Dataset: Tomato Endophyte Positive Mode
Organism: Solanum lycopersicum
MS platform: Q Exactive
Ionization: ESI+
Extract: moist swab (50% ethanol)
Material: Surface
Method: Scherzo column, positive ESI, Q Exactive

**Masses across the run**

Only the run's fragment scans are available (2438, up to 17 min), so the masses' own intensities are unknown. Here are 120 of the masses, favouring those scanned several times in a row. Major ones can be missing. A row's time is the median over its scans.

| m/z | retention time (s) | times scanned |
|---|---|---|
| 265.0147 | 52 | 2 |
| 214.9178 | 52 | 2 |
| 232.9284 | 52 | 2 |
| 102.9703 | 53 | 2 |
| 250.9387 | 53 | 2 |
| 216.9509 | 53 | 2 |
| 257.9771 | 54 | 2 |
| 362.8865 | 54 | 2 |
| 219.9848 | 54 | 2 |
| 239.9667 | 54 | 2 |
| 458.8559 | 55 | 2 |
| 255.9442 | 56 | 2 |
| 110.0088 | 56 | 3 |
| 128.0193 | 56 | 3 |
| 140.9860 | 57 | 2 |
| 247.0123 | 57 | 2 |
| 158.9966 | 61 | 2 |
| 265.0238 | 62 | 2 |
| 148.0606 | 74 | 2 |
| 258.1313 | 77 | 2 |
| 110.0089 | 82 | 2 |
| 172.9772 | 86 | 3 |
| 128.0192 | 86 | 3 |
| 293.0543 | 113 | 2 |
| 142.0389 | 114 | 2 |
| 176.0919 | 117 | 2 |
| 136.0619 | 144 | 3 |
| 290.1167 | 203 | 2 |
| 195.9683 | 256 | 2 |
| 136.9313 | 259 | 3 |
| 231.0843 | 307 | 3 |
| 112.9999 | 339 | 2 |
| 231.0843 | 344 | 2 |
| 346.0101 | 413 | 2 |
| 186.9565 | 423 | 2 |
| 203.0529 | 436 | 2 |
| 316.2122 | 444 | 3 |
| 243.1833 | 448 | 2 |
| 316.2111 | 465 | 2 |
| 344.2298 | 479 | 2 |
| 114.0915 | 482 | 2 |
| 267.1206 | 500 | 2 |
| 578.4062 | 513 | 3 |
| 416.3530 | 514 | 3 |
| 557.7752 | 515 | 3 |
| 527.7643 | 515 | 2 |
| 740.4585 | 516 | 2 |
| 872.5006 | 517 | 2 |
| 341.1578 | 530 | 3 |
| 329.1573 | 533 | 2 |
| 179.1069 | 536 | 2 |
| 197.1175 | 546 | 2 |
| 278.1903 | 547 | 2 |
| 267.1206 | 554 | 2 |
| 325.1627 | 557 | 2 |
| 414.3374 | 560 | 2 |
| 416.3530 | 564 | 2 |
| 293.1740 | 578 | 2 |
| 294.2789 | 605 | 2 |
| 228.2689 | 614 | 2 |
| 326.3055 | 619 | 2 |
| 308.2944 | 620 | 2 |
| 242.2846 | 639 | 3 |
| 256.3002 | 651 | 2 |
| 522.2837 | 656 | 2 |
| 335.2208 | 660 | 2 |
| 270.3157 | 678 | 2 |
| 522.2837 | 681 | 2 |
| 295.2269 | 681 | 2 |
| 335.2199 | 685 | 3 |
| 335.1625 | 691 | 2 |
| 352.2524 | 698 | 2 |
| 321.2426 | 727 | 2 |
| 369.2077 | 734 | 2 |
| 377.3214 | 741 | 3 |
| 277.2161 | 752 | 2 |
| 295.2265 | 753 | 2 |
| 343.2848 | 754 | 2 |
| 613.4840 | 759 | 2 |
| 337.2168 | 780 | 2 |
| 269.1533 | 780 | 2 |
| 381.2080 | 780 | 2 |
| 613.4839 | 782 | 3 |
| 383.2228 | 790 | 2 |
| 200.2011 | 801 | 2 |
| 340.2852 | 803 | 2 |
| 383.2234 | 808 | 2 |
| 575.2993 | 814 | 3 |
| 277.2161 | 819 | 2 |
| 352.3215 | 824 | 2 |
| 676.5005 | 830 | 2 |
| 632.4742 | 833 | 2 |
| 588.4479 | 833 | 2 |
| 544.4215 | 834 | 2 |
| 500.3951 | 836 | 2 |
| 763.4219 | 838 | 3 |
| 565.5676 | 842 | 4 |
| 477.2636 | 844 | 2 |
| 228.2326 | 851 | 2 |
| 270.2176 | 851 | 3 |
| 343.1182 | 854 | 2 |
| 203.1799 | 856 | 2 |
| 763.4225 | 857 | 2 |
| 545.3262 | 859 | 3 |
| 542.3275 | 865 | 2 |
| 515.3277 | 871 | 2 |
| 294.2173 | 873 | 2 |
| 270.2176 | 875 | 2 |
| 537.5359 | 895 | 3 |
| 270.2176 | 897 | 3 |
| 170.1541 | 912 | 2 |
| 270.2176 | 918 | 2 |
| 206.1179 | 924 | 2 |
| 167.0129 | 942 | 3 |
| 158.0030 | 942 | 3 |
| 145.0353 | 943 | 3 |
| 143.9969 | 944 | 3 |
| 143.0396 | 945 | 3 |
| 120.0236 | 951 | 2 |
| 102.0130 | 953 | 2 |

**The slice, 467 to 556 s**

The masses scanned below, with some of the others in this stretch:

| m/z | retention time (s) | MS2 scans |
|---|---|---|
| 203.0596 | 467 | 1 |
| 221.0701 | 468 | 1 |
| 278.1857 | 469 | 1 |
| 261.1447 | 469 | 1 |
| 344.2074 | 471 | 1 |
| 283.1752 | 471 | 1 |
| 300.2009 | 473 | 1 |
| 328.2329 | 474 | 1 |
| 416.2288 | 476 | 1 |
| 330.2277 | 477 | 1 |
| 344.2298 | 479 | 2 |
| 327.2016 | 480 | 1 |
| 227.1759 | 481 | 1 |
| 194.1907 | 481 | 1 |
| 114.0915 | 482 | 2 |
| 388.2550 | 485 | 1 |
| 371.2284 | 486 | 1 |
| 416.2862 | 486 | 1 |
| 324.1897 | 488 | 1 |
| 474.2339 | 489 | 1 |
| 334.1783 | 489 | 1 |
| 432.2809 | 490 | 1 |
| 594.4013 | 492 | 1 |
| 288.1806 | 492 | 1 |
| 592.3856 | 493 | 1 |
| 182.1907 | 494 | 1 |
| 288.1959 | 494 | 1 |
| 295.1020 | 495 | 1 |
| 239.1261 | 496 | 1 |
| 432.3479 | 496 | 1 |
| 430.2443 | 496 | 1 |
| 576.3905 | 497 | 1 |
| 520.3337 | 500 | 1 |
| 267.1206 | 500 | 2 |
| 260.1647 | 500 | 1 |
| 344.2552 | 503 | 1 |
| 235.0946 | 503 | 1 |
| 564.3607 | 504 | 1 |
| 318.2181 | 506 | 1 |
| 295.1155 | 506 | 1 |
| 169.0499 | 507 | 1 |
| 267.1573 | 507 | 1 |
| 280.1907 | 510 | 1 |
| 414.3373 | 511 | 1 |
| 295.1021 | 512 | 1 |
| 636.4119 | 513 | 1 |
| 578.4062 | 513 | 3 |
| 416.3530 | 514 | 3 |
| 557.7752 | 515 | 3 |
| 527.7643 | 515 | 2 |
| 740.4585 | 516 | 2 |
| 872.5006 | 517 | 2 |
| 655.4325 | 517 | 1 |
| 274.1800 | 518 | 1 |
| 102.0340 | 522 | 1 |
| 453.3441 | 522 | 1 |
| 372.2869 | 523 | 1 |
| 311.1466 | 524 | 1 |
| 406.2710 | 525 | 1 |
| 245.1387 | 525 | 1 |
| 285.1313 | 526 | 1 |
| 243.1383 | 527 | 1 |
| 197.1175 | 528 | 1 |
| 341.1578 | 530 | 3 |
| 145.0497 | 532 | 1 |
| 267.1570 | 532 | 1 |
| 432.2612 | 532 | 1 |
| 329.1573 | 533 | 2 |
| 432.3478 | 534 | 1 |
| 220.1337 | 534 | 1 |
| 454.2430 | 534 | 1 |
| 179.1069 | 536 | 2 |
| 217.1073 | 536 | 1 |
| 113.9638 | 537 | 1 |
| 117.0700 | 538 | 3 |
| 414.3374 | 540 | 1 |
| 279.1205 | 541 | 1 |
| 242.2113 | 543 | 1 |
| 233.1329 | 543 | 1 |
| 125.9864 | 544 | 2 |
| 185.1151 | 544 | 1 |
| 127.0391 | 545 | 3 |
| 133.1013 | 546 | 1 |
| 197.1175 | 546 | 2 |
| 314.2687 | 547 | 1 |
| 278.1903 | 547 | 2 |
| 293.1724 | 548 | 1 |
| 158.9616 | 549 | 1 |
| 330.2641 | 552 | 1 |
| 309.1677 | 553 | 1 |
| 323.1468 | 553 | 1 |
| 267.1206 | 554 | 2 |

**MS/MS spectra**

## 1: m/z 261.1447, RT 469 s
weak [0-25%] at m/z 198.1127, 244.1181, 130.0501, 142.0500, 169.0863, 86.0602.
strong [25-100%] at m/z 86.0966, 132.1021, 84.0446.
[M+H]+ of gamma-Glutamylleucine (C11H20N2O5); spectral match. CC(C)CC(NC(=O)CCC(N)C(=O)O)C(=O)O Regioisomers cannot be ruled out by MS2.
Annotated peaks:
244.1181 C11H18NO5+ (loss of NH3)
198.1127 C10H16NO3+ (loss of CH5NO2)
169.0863 C9H13O3+ (loss of C2H8N2O2)
142.0500 C6H8NO3+ (loss of C5H13NO2)
132.1021 C6H14NO2+ (loss of C5H7NO3)
130.0501 C5H8NO3+ (loss of C6H13NO2)
86.0966 C5H12N+ (loss of C6H9NO5)
86.0602 C4H8NO+ (loss of C7H13NO4)
84.0446 C4H6NO+ (loss of C7H15NO4)

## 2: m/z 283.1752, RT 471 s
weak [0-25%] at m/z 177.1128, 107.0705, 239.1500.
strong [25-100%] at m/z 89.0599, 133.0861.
Neutral formula C12H26O7 ([M+H]+); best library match Hexaethylene glycol, SMILES OCCOCCOCCOCCOCCOCCO. Belongs to Organic oxygen compounds / Organooxygen compounds.
Annotated peaks:
239.1500 C10H23O6+ (loss of C2H4O)
177.1128 C8H17O4+ from *CCOCCOCCOCCO
133.0861 C6H13O3+ from *CCOCCOCCO
89.0599 C4H9O2+ from *CCOCCO

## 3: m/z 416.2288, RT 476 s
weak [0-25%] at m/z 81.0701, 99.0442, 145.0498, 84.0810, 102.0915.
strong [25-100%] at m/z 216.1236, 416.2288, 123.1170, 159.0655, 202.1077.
C20H34NO8+; most likely C20H33NO8 as [M+H]+. No structure assigned.
Annotated peaks:
416.2288 C20H34NO8+ precursor
216.1236 C10H18NO4+
202.1077 C9H16NO4+
159.0655 C7H11O4+
145.0498 C6H9O4+
123.1170 C9H15+
102.0915 C5H12NO+
99.0442 C5H7O2+
84.0810 C5H10N+
81.0701 C6H9+

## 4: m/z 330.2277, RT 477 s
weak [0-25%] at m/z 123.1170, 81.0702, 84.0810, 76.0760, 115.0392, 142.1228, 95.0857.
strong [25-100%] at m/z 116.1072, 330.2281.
C17H32NO5+; most likely C17H31NO5 as [M+H]+. No structure assigned. Class: Fatty Acyls.
Ranked candidates for C17H31NO5 [M+H]+:
COCCN1C(C)(C)CC(OC(=O)CCCC(=O)O)CC1(C)C (in silico) (0.09)
COCCN1C(C)(C)CC(OC(=O)CCC(=O)OC)CC1(C)C (in silico) (0.06)
something else (0.85)
Annotated peaks:
330.2281 C17H32NO5+ precursor
142.1228 C8H16NO+ (loss of C9H16O4)
123.1170 C9H15+
116.1072 C6H14NO+
115.0392 C5H7O3+
84.0810 C5H10N+
81.0702 C6H9+
76.0760 C3H10NO+

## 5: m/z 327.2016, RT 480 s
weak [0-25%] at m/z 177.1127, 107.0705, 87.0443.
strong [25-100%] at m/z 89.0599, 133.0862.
heptaethylene glycol, OCCOCCOCCOCCOCCOCCOCCO; C14H30O8, [M+H]+. No standard was run. Class: Organooxygen compounds.
Ranked candidates for C14H30O8 [M+H]+:
heptaethylene glycol, OCCOCCOCCOCCOCCOCCOCCO (0.98)
something else (0.02)
Annotated peaks:
177.1127 C8H17O4+ from *CCOCCOCCOCCO
133.0862 C6H13O3+ from *CCOCCOCCO
107.0705 C4H11O3+ from *OCCOCCO
89.0599 C4H9O2+ from *CCOCCO

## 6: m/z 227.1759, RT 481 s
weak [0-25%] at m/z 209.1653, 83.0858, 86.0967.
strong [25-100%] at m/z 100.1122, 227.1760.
The ion is C12H23N2O2+.
Annotated peaks:
227.1760 C12H23N2O2+ precursor
209.1653 C12H21N2O+ (loss of H2O)
100.1122 C6H14N+ (loss of C6H9NO2)
86.0967 C5H12N+ (loss of C7H11NO2)
83.0858 C6H11+ (loss of C6H12N2O2)

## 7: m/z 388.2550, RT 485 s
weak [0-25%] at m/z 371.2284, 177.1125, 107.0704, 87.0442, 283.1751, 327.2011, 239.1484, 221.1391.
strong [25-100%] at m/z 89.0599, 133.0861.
Octaethylene glycol, OCCOCCOCCOCCOCCOCCOCCOCCO; C16H34O9, [M+NH4]+. No standard was run. Class: Organooxygen compounds.
Ranked candidates for C16H34O9 [M+NH4]+:
Octaethylene glycol, OCCOCCOCCOCCOCCOCCOCCOCCO (0.91)
something else (0.09)
Annotated peaks:
371.2284 C16H35O9+ (loss of NH3)
177.1125 C8H17O4+ from *CCOCCOCCOCCO
133.0861 C6H13O3+ from *CCOCCOCCO
107.0704 C4H11O3+ from *OCCOCCO
89.0599 C4H9O2+ from *CCOCCO

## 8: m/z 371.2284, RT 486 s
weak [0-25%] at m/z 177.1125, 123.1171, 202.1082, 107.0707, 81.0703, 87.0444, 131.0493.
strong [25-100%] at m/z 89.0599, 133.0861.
Appears at about the same time as scan 7, and the two masses fit one molecule, C16H34O9, as [M+NH4]+ there and [M+H]+ here. Octaethylene glycol, OCCOCCOCCOCCOCCOCCOCCOCCO; C16H34O9, [M+H]+. No standard was run. Class: Organooxygen compounds.
Ranked candidates for C16H34O9 [M+H]+:
Octaethylene glycol, OCCOCCOCCOCCOCCOCCOCCOCCO (0.91)
something else (0.09)
Annotated peaks:
177.1125 C8H17O4+ from *CCOCCOCCOCCO
133.0861 C6H13O3+ from *CCOCCOCCO
123.1171 C9H15+
107.0707 C4H11O3+ from *OCCOCCO
89.0599 C4H9O2+ from *CCOCCO
81.0703 C6H9+

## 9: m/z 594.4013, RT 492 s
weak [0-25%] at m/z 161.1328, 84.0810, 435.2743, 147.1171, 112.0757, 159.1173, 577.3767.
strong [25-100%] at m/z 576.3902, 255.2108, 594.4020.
C33H56NO8+; most likely C33H55NO8 as [M+H]+. No structure assigned. Class: Steroids and steroid derivatives.
Ranked candidates for C33H55NO8 [M+H]+:
CC1CNC2(OC3CC4C5CCC6CC(OC7OC(CO)C(O)C(O)C7O)CCC6(C)C5CCC4(C)C3C2C)C(O)C1 (in silico) (0.12)
something else (0.88)
Annotated peaks:
594.4020 C33H56NO8+ precursor
577.3767 C33H53O8+ (loss of NH3)
576.3902 C33H54NO7+ (loss of H2O)
435.2743 C25H39O6+ (loss of C8H17NO2)
255.2108 C19H27+
161.1328 C12H17+
159.1173 C12H15+
147.1171 C11H15+
112.0757 C6H10NO+
84.0810 C5H10N+

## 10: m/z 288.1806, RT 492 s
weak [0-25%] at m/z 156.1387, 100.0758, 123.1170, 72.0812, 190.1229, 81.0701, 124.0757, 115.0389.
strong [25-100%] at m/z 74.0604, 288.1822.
C14H26NO5+; most likely C14H25NO5 as [M+H]+. No structure assigned.
Ranked candidates for C14H25NO5 [M+H]+:
COC(=O)CCC(=O)OC1CC(C)(C)N(O)C(C)(C)C1 (0.16)
CC1(C)CC(OC(=O)CCCC(=O)O)CC(C)(C)N1O (in silico) (0.11)
CC(CC(=O)O)C(=O)OC1CC(C)(C)N(O)C(C)(C)C1 (0.04)
something else (0.69)
Annotated peaks:
288.1822 C14H26NO5+ precursor
190.1229 C12H16NO+
156.1387 C9H18NO+ (loss of C5H8O4)
123.1170 C9H15+ (loss of C5H11NO5)
100.0758 C5H10NO+ (loss of C9H16O4)
81.0701 C6H9+
74.0604 C3H8NO+
72.0812 C4H10N+

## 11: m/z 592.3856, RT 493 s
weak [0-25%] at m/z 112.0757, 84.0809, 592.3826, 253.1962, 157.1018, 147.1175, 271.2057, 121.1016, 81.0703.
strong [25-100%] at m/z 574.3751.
The ion is C33H54NO8+.
Annotated peaks:
592.3826 C33H54NO8+ precursor
574.3751 C33H52NO7+ (loss of H2O)
253.1962 C19H25+
157.1018 C12H13+
147.1175 C11H15+
112.0757 C6H10NO+
84.0809 C5H10N+

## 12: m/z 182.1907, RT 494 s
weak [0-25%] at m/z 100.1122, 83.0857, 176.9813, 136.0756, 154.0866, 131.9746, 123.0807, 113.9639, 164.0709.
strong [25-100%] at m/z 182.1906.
The ion is C12H24N+. Class: Organonitrogen compounds.
Annotated peaks:
182.1906 C12H24N+ precursor
100.1122 C6H14N+ (loss of C6H10)
83.0857 C6H11+ (loss of C6H13N)

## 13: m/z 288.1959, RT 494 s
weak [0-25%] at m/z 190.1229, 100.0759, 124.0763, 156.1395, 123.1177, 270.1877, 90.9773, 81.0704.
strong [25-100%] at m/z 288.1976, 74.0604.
The ion is C18H26NO2+.
Annotated peaks:
288.1976 C18H26NO2+ precursor
190.1229 C12H16NO+ (loss of C6H10O)
156.1395 C9H18NO+ (loss of C9H8O)
124.0763 C7H10NO+ (loss of C11H16O)
123.1177 C9H15+ (loss of C9H11NO2)
100.0759 C5H10NO+ (loss of C13H16O)
81.0704 C6H9+
74.0604 C3H8NO+

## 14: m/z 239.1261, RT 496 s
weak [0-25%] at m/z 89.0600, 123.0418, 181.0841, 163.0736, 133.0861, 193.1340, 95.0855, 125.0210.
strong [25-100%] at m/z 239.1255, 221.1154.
C11H20NaO4+; most likely C11H20O4 as [M+Na]+. No structure assigned.
Annotated peaks:
239.1255 C11H20NaO4+ precursor
221.1154 C11H18NaO3+ (loss of H2O)
181.0841 C8H14NaO3+ (loss of C3H6O)
163.0736 C8H12NaO2+ (loss of C3H8O2)
133.0861 C6H13O3+ (loss of C5H7NaO)
125.0210 C4H6NaO3+ (loss of C7H14O)
123.0418 C5H8NaO2+ (loss of C6H12O2)
95.0855 C7H11+ (loss of C4H9NaO4)
89.0600 C4H9O2+ (loss of C7H11NaO2)

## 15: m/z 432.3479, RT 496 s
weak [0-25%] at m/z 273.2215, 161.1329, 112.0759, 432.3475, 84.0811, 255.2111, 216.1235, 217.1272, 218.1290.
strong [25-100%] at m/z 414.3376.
C27H46NO3+; most likely C27H45NO3 as [M+H]+. No structure assigned. Class: Steroids and steroid derivatives.
Ranked candidates for C27H45NO3 [M+H]+:
CC1CNC2(OC3CC4C5CCC6CC(O)CCC6(C)C5CCC4(C)C3C2C)C(O)C1 (0.10)
something else (0.90)
Annotated peaks:
432.3475 C27H46NO3+ precursor
414.3376 C27H44NO2+ (loss of H2O)
273.2215 C19H29O+ (loss of C8H17NO2)
255.2111 C19H27+ (loss of C8H19NO3)
161.1329 C12H17+
112.0759 C6H10NO+
84.0811 C5H10N+

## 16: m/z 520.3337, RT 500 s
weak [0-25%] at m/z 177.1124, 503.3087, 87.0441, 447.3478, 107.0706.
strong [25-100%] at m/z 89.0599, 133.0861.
undecaethylene glycol, C22H46O12, [M+NH4]+, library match (level 2). SMILES OCCOCCOCCOCCOCCOCCOCCOCCOCCOCCOCCO.
Annotated peaks:
503.3087 C22H47O12+ (loss of NH3)
177.1124 C8H17O4+ from *CCOCCOCCOCCO
133.0861 C6H13O3+ from *CCOCCOCCO
89.0599 C4H9O2+ from *CCOCCO
87.0441 C4H7O2+

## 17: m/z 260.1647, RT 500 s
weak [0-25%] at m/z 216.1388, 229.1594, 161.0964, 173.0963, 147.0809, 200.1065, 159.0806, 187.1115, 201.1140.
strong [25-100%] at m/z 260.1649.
C16H22NO2+; most likely C16H21NO2 as [M+H]+. No structure assigned.
Ranked candidates for C16H21NO2 [M+H]+:
COc1cc2c(cc1OC)C1(CCCC1)CN=C2C (0.26)
CC1C2C3OCCN2CCC1(C)c1cc(O)ccc13 (0.24)
1-cyclopentyl-6,7-dimethoxy-3,4-dihydroisoquinoline, COc1cc2c(cc1OC)C(C1CCCC1)=NCC2 (0.08)
something else (0.42)
Annotated peaks:
260.1649 C16H22NO2+ precursor
216.1388 C14H18NO+ (loss of C2H4O)
200.1065 C13H14NO+ (loss of C3H8O)
187.1115 C13H15O+ (loss of C3H7NO)
173.0963 C12H13O+ (loss of C4H9NO)
161.0964 C11H13O+ (loss of C5H9NO)
159.0806 C11H11O+ (loss of C5H11NO)
147.0809 C10H11O+ (loss of C6H11NO)

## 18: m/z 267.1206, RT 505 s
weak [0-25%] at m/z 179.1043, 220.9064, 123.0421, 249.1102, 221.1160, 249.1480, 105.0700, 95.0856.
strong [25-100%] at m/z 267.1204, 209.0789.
C12H20NaO5+; most likely C12H20O5 as [M+Na]+. No structure assigned.
Annotated peaks:
267.1204 C12H20NaO5+ precursor
249.1102 C12H18NaO4+ (loss of H2O)
221.1160 C11H18NaO3+ (loss of CH2O2)
209.0789 C9H14NaO4+ (loss of C3H6O)
179.1043 C9H16NaO2+ (loss of C3H4O3)
123.0421 C5H8NaO2+ (loss of C7H12O3)
105.0700 C8H9+
95.0856 C7H11+ (loss of C5H9NaO5)

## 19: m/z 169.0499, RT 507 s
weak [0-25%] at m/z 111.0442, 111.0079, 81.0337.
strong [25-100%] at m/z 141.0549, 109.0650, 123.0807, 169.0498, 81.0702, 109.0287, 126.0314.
[M+H]+ of C8H8O4; best candidate, uncertain: 2,6-Dimethoxyquinone, COC1=CC(=O)C=C(OC)C1=O. Class: Organooxygen compounds.
Ranked candidates for C8H8O4 [M+H]+:
2,6-Dimethoxyquinone, COC1=CC(=O)C=C(OC)C1=O (0.66)
2,5-Dimethoxy-1,4-benzoquinone, COC1=CC(=O)C(OC)=CC1=O (0.08)
4,5-dimethoxycyclohexa-3,5-diene-1,2-dione, COC1=CC(=O)C(=O)C=C1OC (0.07)
3,5-dimethoxycyclohexa-3,5-diene-1,2-dione, COC1=CC(=O)C(=O)C(OC)=C1 (0.03)
something else (0.16)
Annotated peaks:
169.0498 C8H9O4+ precursor
141.0549 C7H9O3+ (loss of CO)
126.0314 C6H6O3+•
111.0442 C6H7O2+ (loss of C2H2O2)
111.0079 C5H3O3+ (loss of C3H6O)
109.0287 C6H5O2+ (loss of C2H4O2)
81.0702 C6H9+ (loss of C2O4)
81.0337 C5H5O+ (loss of C3H4O3)

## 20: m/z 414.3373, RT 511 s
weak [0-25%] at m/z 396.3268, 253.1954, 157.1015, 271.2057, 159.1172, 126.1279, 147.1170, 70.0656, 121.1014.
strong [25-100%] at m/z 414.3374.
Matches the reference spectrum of Solasodine. Formula C27H43NO2, ion [M+H]+, structure CC1CCC2(NC1)OC1CC3C4CC=C5CC(O)CCC5(C)C4CCC3(C)C1C2C.
Annotated peaks:
414.3374 C27H44NO2+ precursor
396.3268 C27H42NO+ (loss of H2O)
271.2057 C19H27O+ (loss of C8H17NO)
253.1954 C19H25+ (loss of C8H19NO2)
159.1172 C12H15+
157.1015 C12H13+
147.1170 C11H15+
126.1279 C8H16N+
121.1014 C9H13+
70.0656 C4H8N+

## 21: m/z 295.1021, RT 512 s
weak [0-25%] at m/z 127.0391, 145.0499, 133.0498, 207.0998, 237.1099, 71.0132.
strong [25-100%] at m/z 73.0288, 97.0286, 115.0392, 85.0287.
Best ion formula, uncertain: C11H19O9+.
Annotated peaks:
145.0499 C6H9O4+ (loss of C5H10O5)
133.0498 C5H9O4+ (loss of C6H10O5)
127.0391 C6H7O3+ (loss of C5H12O6)
115.0392 C5H7O3+ (loss of C6H12O6)
97.0286 C5H5O2+ (loss of C6H14O7)
85.0287 C4H5O2+
73.0288 C3H5O2+
71.0132 C3H3O2+

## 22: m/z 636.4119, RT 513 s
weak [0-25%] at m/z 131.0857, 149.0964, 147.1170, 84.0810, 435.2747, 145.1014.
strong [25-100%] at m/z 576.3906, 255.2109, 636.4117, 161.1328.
C35H58NO9+; most likely C35H57NO9 as [M+H]+. No structure assigned. Class: Steroids and steroid derivatives.
Ranked candidates for C35H57NO9 [M+H]+:
CC(=O)OC1CC(C)CNC12OC1CC3C4CCC5CC(OC6OC(CO)C(O)C(O)C6O)CCC5(C)C4CCC3(C)C1C2C (in silico) (0.18)
something else (0.82)
Annotated peaks:
636.4117 C35H58NO9+ precursor
576.3906 C33H54NO7+ (loss of C2H4O2)
435.2747 C25H39O6+
255.2109 C19H27+
161.1328 C12H17+
149.0964 C10H13O+
147.1170 C11H15+
145.1014 C11H13+
131.0857 C10H11+
84.0810 C5H10N+

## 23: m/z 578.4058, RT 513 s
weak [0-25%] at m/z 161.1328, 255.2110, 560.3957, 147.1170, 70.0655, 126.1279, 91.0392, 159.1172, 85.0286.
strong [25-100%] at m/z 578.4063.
The ion is C33H56NO7+. Class: Steroids and steroid derivatives.
Annotated peaks:
578.4063 C33H56NO7+ precursor
560.3957 C33H54NO6+ (loss of H2O)
255.2110 C19H27+
161.1328 C12H17+
159.1172 C12H15+
147.1170 C11H15+
126.1279 C8H16N+
91.0392 C3H7O3+
85.0286 C4H5O2+
70.0655 C4H8N+

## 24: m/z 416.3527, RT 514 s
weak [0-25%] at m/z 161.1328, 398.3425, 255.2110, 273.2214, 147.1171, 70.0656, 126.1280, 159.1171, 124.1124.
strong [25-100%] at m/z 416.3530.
Neutral formula C27H45NO2 ([M+H]+); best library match Tomatidine, SMILES CC1CCC2(NC1)OC1CC3C4CCC5CC(O)CCC5(C)C4CCC3(C)C1C2C.
Annotated peaks:
416.3530 C27H46NO2+ precursor
398.3425 C27H44NO+ (loss of H2O)
273.2214 C19H29O+ (loss of C8H17NO)
255.2110 C19H27+ (loss of C8H19NO2)
161.1328 C12H17+
159.1171 C12H15+
147.1171 C11H15+
126.1280 C8H16N+
124.1124 C8H14N+
70.0656 C4H8N+

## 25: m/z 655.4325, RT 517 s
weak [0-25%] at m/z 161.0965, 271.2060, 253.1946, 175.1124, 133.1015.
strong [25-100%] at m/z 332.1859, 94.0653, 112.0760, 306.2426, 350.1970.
Best ion formula, uncertain: C38H59N2O7+.
Annotated peaks:
350.1970 C19H28NO5+
332.1859 C19H26NO4+
306.2426 C19H32NO2+
271.2060 C19H27O+
253.1946 C19H25+
175.1124 C12H15O+
161.0965 C11H13O+
133.1015 C10H13+
112.0760 C6H10NO+
94.0653 C6H8N+

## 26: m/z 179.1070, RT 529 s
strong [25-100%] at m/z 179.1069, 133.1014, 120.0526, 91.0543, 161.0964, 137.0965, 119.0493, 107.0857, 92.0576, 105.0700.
C11H15O2+; most likely C11H14O2 as [M+H]+. No structure assigned.
Ranked candidates:
Loliolide, CC1(C)CC(O)CC2(C)OC(=O)C=C12 as [M+H-H2O]+ (0.19)
4a,7-dimethyl-6,8a-dihydro-5H-chromen-2-one, CC1=CC2OC(=O)C=CC2(C)CC1 as [M+H]+ (0.04)
something else (0.77)
Annotated peaks:
179.1069 C11H15O2+ precursor
161.0964 C11H13O+ (loss of H2O)
137.0965 C9H13O+ (loss of C2H2O)
133.1014 C10H13+ (loss of CH2O2)
119.0493 C8H7O+ (loss of C3H8O)
107.0857 C8H11+ (loss of C3H4O2)
105.0700 C8H9+ (loss of C3H6O2)
91.0543 C7H7+ (loss of C4H8O2)

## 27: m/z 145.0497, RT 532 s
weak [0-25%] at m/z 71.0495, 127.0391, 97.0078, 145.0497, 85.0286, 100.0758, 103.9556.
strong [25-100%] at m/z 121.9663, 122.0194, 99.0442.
The ion is C6H9O4+. Some main peaks are unassigned, so the spectrum may be mixed.

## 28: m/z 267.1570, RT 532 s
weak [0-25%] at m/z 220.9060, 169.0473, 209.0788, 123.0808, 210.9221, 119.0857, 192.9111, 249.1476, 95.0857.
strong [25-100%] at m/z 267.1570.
Precursor loses H2O to 249.1476. By mass alone: 95.0857 C7H11+. Formula: undetermined. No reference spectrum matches.

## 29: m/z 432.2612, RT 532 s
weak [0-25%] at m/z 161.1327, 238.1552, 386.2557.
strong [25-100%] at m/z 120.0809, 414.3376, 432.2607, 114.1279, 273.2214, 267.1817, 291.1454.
C22H34N5O4+; most likely C22H33N5O4 as [M+H]+. No structure assigned.
Annotated peaks:
432.2607 C22H34N5O4+ precursor
386.2557 C21H32N5O2+ (loss of CH2O2)
291.1454 C14H19N4O3+ (loss of C8H15NO)
273.2214 C19H29O+ (loss of C3H5N5O3)
267.1817 C13H23N4O2+ (loss of C9H11NO2)
238.1552 C12H20N3O2+ (loss of C10H14N2O2)
161.1327 C12H17+
120.0809 C8H10N+
114.1279 C7H16N+

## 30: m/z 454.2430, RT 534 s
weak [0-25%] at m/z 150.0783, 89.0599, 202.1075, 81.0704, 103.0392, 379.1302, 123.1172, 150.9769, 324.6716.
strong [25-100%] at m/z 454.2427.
Appears at about the same time as scan 29, and together they fit one molecule, C22H33N5O4, as [M+H]+ there and [M+Na]+ here. So this ion is probably C22H33N5NaO4+.
Annotated peaks:
454.2427 C22H33N5NaO4+ precursor
150.0783 C6H8N5+
123.1172 C9H15+
103.0392 C4H7O3+
81.0704 C6H9+

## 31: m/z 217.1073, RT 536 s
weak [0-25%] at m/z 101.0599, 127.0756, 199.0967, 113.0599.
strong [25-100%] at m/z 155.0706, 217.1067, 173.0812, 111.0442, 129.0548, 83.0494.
[M+H]+ of C10H16O5; best candidate, uncertain: Lactone G (AA-DEG), O=C1CCCCC(=O)OCCOCCO1.
Ranked candidates for C10H16O5 [M+H]+:
Lactone G (AA-DEG), O=C1CCCCC(=O)OCCOCCO1 (0.61)
something else (0.39)
Annotated peaks:
217.1067 C10H17O5+ precursor
199.0967 C10H15O4+ (loss of H2O)
173.0812 C8H13O4+ (loss of C2H4O)
155.0706 C8H11O3+ (loss of C2H6O2)
129.0548 C6H9O3+ (loss of C4H8O2)
127.0756 C7H11O2+ (loss of C3H6O3)
113.0599 C6H9O2+ (loss of C4H8O3)
111.0442 C6H7O2+ (loss of C4H10O3)
101.0599 C5H9O2+ (loss of C5H8O3)
83.0494 C5H7O+ (loss of C5H10O4)

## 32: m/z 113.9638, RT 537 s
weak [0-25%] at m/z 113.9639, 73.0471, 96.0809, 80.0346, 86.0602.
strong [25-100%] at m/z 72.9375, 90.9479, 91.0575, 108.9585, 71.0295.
Probably not a sample metabolite as such: iron adduct ion, FeC2H4NO+.

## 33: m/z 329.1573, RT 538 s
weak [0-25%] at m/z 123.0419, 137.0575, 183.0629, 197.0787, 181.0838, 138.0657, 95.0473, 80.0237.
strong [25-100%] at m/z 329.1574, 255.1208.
C14H26NaO7+; most likely C14H26O7 as [M+Na]+. No structure assigned.
Annotated peaks:
329.1574 C14H26NaO7+ precursor
255.1208 C11H20NaO5+ (loss of C3H6O2)
197.0787 C8H14NaO4+ (loss of C6H12O3)
183.0629 C7H12NaO4+ (loss of C7H14O3)
181.0838 C8H14NaO3+ (loss of C6H12O4)
137.0575 C6H10NaO2+ (loss of C8H16O5)
123.0419 C5H8NaO2+
95.0473 C4H8NaO+

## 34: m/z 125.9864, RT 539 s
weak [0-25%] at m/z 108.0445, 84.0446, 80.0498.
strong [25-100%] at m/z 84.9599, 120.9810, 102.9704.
Probably not a sample metabolite as such: calcium adduct ion, CaC3H4NO2+.

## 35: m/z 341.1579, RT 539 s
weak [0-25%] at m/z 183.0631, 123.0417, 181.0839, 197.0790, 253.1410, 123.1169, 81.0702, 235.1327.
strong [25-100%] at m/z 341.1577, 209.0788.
Best ion formula, uncertain: C15H26NaO7+.
Annotated peaks:
341.1577 C15H26NaO7+ precursor
253.1410 C12H22NaO4+ (loss of C3H4O3)
235.1327 C14H19O3+
209.0788 C9H14NaO4+ (loss of C6H12O3)
197.0790 C8H14NaO4+ (loss of C7H12O3)
183.0631 C7H12NaO4+ (loss of C8H14O3)
181.0839 C8H14NaO3+ (loss of C7H12O4)
123.1169 C9H15+
123.0417 C5H8NaO2+
81.0702 C6H9+

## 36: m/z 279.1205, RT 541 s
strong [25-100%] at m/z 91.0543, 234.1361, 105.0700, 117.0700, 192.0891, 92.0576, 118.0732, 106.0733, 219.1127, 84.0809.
By mass alone: 117.0700 C9H9+, 105.0700 C8H9+, 91.0543 C7H7+, 84.0809 C5H10N+. Formula: undetermined. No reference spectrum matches.

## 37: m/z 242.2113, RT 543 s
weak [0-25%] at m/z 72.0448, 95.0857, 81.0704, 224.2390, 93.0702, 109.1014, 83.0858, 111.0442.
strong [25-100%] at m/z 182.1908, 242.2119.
C14H28NO2+; most likely C14H27NO2 as [M+H]+. No structure assigned.
Annotated peaks:
242.2119 C14H28NO2+ precursor
182.1908 C12H24N+ (loss of C2H4O2)
95.0857 C7H11+ (loss of C7H17NO2)
81.0704 C6H9+ (loss of C8H19NO2)
72.0448 C3H6NO+ (loss of C11H22O)

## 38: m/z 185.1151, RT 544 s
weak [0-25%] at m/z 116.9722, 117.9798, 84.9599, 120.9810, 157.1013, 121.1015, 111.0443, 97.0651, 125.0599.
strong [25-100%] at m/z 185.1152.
Reads as inorganic or metal-containing ion. A better scan would help confirm this.

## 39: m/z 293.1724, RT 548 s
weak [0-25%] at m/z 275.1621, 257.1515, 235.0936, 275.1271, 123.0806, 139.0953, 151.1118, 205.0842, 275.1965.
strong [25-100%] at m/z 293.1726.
C15H26NaO4+; most likely C15H26O4 as [M+Na]+. No structure assigned.
Annotated peaks:
293.1726 C15H26NaO4+ precursor
275.1621 C15H24NaO3+ (loss of H2O)
235.0936 C11H16NaO4+ (loss of C4H10)
205.0842 C10H14NaO3+ (loss of C5H12O)
151.1118 C10H15O+ (loss of C5H11NaO3)
123.0806 C8H11O+ (loss of C7H15NaO3)

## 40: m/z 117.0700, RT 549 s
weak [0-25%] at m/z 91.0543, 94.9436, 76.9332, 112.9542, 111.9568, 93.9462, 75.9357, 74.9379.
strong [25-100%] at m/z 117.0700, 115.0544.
The ion is C9H9+.

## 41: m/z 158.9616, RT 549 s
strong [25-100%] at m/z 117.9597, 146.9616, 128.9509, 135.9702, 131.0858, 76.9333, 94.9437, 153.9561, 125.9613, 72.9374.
Reads as salt cluster ion.

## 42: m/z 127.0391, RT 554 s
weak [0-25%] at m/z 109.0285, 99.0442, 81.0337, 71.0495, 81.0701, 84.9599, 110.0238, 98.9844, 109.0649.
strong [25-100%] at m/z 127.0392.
The ion is C6H7O3+. A better scan would help confirm this.
Annotated peaks:
127.0392 C6H7O3+ precursor
109.0285 C6H5O2+ (loss of H2O)
99.0442 C5H7O2+ (loss of CO)
81.0337 C5H5O+ (loss of CH2O2)
71.0495 C4H7O+ (loss of C2O2)

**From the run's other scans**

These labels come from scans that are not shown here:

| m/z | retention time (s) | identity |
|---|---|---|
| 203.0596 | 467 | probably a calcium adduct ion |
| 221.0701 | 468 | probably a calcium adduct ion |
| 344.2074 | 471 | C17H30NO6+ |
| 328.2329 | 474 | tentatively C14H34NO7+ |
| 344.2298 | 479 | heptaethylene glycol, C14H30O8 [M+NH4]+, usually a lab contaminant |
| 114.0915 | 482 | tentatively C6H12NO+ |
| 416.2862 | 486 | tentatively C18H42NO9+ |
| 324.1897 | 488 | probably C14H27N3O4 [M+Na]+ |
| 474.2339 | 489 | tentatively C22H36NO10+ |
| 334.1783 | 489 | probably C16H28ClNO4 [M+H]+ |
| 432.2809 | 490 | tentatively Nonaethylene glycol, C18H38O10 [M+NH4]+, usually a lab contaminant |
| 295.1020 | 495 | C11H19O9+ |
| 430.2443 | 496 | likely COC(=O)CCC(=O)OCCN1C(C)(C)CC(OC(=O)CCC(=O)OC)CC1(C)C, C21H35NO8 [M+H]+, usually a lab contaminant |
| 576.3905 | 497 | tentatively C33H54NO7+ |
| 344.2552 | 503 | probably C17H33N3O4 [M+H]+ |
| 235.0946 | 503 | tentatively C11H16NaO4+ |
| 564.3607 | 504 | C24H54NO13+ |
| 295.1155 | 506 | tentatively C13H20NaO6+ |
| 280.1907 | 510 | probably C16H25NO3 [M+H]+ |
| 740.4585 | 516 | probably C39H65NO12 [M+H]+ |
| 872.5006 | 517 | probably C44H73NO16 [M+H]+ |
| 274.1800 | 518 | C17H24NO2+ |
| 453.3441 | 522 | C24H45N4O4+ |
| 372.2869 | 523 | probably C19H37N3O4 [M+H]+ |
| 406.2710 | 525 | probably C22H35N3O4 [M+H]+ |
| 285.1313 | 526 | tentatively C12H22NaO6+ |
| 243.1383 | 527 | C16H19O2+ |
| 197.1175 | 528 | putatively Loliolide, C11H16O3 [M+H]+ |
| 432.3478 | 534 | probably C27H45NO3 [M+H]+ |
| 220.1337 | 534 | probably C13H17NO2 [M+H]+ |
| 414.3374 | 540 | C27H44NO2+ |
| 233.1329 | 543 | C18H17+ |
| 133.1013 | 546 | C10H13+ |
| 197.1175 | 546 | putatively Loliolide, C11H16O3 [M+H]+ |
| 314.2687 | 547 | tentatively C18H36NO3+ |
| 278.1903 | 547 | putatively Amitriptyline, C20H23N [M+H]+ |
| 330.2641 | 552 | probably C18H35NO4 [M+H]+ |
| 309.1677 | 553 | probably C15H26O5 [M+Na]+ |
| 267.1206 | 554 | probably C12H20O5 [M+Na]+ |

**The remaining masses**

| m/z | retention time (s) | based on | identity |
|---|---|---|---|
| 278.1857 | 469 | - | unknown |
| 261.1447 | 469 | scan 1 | putatively gamma-Glutamylleucine or an isomer, C11H20N2O5 [M+H]+ |
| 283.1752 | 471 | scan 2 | putatively Hexaethylene glycol, C12H26O7 [M+H]+, usually a lab contaminant |
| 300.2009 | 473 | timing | probably [M+NH4]+ of the molecule that gives 283.1752 (putatively Hexaethylene glycol), usually a lab contaminant |
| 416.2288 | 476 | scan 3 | probably C20H33NO8 [M+H]+ |
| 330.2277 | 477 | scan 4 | probably C17H31NO5 [M+H]+ |
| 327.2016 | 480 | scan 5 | heptaethylene glycol, C14H30O8 [M+H]+, usually a lab contaminant |
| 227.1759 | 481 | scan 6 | C12H23N2O2+ |
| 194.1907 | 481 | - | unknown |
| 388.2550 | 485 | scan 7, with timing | probably [M+NH4]+ of the molecule that gives 371.2284 (Octaethylene glycol), usually a lab contaminant |
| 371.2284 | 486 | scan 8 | Octaethylene glycol, C16H34O9 [M+H]+, usually a lab contaminant |
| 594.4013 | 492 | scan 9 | probably C33H55NO8 [M+H]+ |
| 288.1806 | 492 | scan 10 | probably C14H25NO5 [M+H]+ |
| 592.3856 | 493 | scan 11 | C33H54NO8+ |
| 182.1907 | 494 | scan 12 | C12H24N+ |
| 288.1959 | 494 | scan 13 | C18H26NO2+ |
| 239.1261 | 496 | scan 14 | probably C11H20O4 [M+Na]+ |
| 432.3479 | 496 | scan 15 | probably C27H45NO3 [M+H]+ |
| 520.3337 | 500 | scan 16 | putatively undecaethylene glycol, C22H46O12 [M+NH4]+, usually a lab contaminant |
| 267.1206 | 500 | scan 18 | probably C12H20O5 [M+Na]+ |
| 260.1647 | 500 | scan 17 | probably C16H21NO2 [M+H]+ |
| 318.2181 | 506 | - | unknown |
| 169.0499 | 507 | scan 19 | tentatively 2,6-Dimethoxyquinone, C8H8O4 [M+H]+ |
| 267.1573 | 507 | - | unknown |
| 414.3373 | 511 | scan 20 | putatively Solasodine, C27H43NO2 [M+H]+ |
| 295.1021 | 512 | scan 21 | tentatively C11H19O9+ |
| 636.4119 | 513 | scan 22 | probably C35H57NO9 [M+H]+ |
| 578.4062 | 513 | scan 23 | C33H56NO7+ |
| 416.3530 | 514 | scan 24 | putatively Tomatidine, C27H45NO2 [M+H]+ |
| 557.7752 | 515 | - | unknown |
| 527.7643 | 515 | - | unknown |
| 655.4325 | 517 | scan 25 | tentatively C38H59N2O7+ |
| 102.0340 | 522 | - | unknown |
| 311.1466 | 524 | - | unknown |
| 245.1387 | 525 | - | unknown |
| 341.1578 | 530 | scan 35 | tentatively C15H26NaO7+ |
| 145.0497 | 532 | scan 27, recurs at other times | probably C6H9O4+ (the spectrum may be mixed) (perhaps background, or a peak's tail) |
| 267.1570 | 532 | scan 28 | unknown |
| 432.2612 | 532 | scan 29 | probably C22H33N5O4 [M+H]+ |
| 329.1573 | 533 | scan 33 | probably C14H26O7 [M+Na]+ |
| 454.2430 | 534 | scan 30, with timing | probably [M+Na]+ of the molecule that gives 432.2612 (C22H33N5O4) |
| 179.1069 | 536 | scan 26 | probably C11H14O2 [M+H]+ |
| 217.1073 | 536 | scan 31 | tentatively Lactone G (AA-DEG), C10H16O5 [M+H]+, usually a lab contaminant |
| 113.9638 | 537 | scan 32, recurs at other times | probably an iron adduct ion (perhaps background, or a peak's tail) |
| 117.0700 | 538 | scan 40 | probably C9H9+ |
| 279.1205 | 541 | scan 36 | unknown |
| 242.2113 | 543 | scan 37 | probably C14H27NO2 [M+H]+ |
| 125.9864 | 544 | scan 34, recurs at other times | probably a calcium adduct ion (perhaps background, or a peak's tail) |
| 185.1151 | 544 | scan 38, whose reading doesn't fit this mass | unknown |
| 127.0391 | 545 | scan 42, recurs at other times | probably C6H7O3+ (perhaps background, or a peak's tail) |
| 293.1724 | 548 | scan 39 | probably C15H26O4 [M+Na]+ |
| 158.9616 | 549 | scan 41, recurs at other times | probably a salt cluster ion (perhaps background, or a peak's tail) |
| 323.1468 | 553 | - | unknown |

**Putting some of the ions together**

- At 471 s, 2 masses probably come from one molecule, putatively Hexaethylene glycol (C12H26O7), usually a lab contaminant: 283.1752 [M+H]+ and 300.2009 [M+NH4]+.
- At 486 s, 2 masses probably come from one molecule, Octaethylene glycol (C16H34O9), usually a lab contaminant: 371.2284 [M+H]+ and 388.2550 [M+NH4]+.
- At 532 s, 2 masses probably come from one molecule, C22H33N5O4: 432.2612 [M+H]+ and 454.2430 [M+Na]+.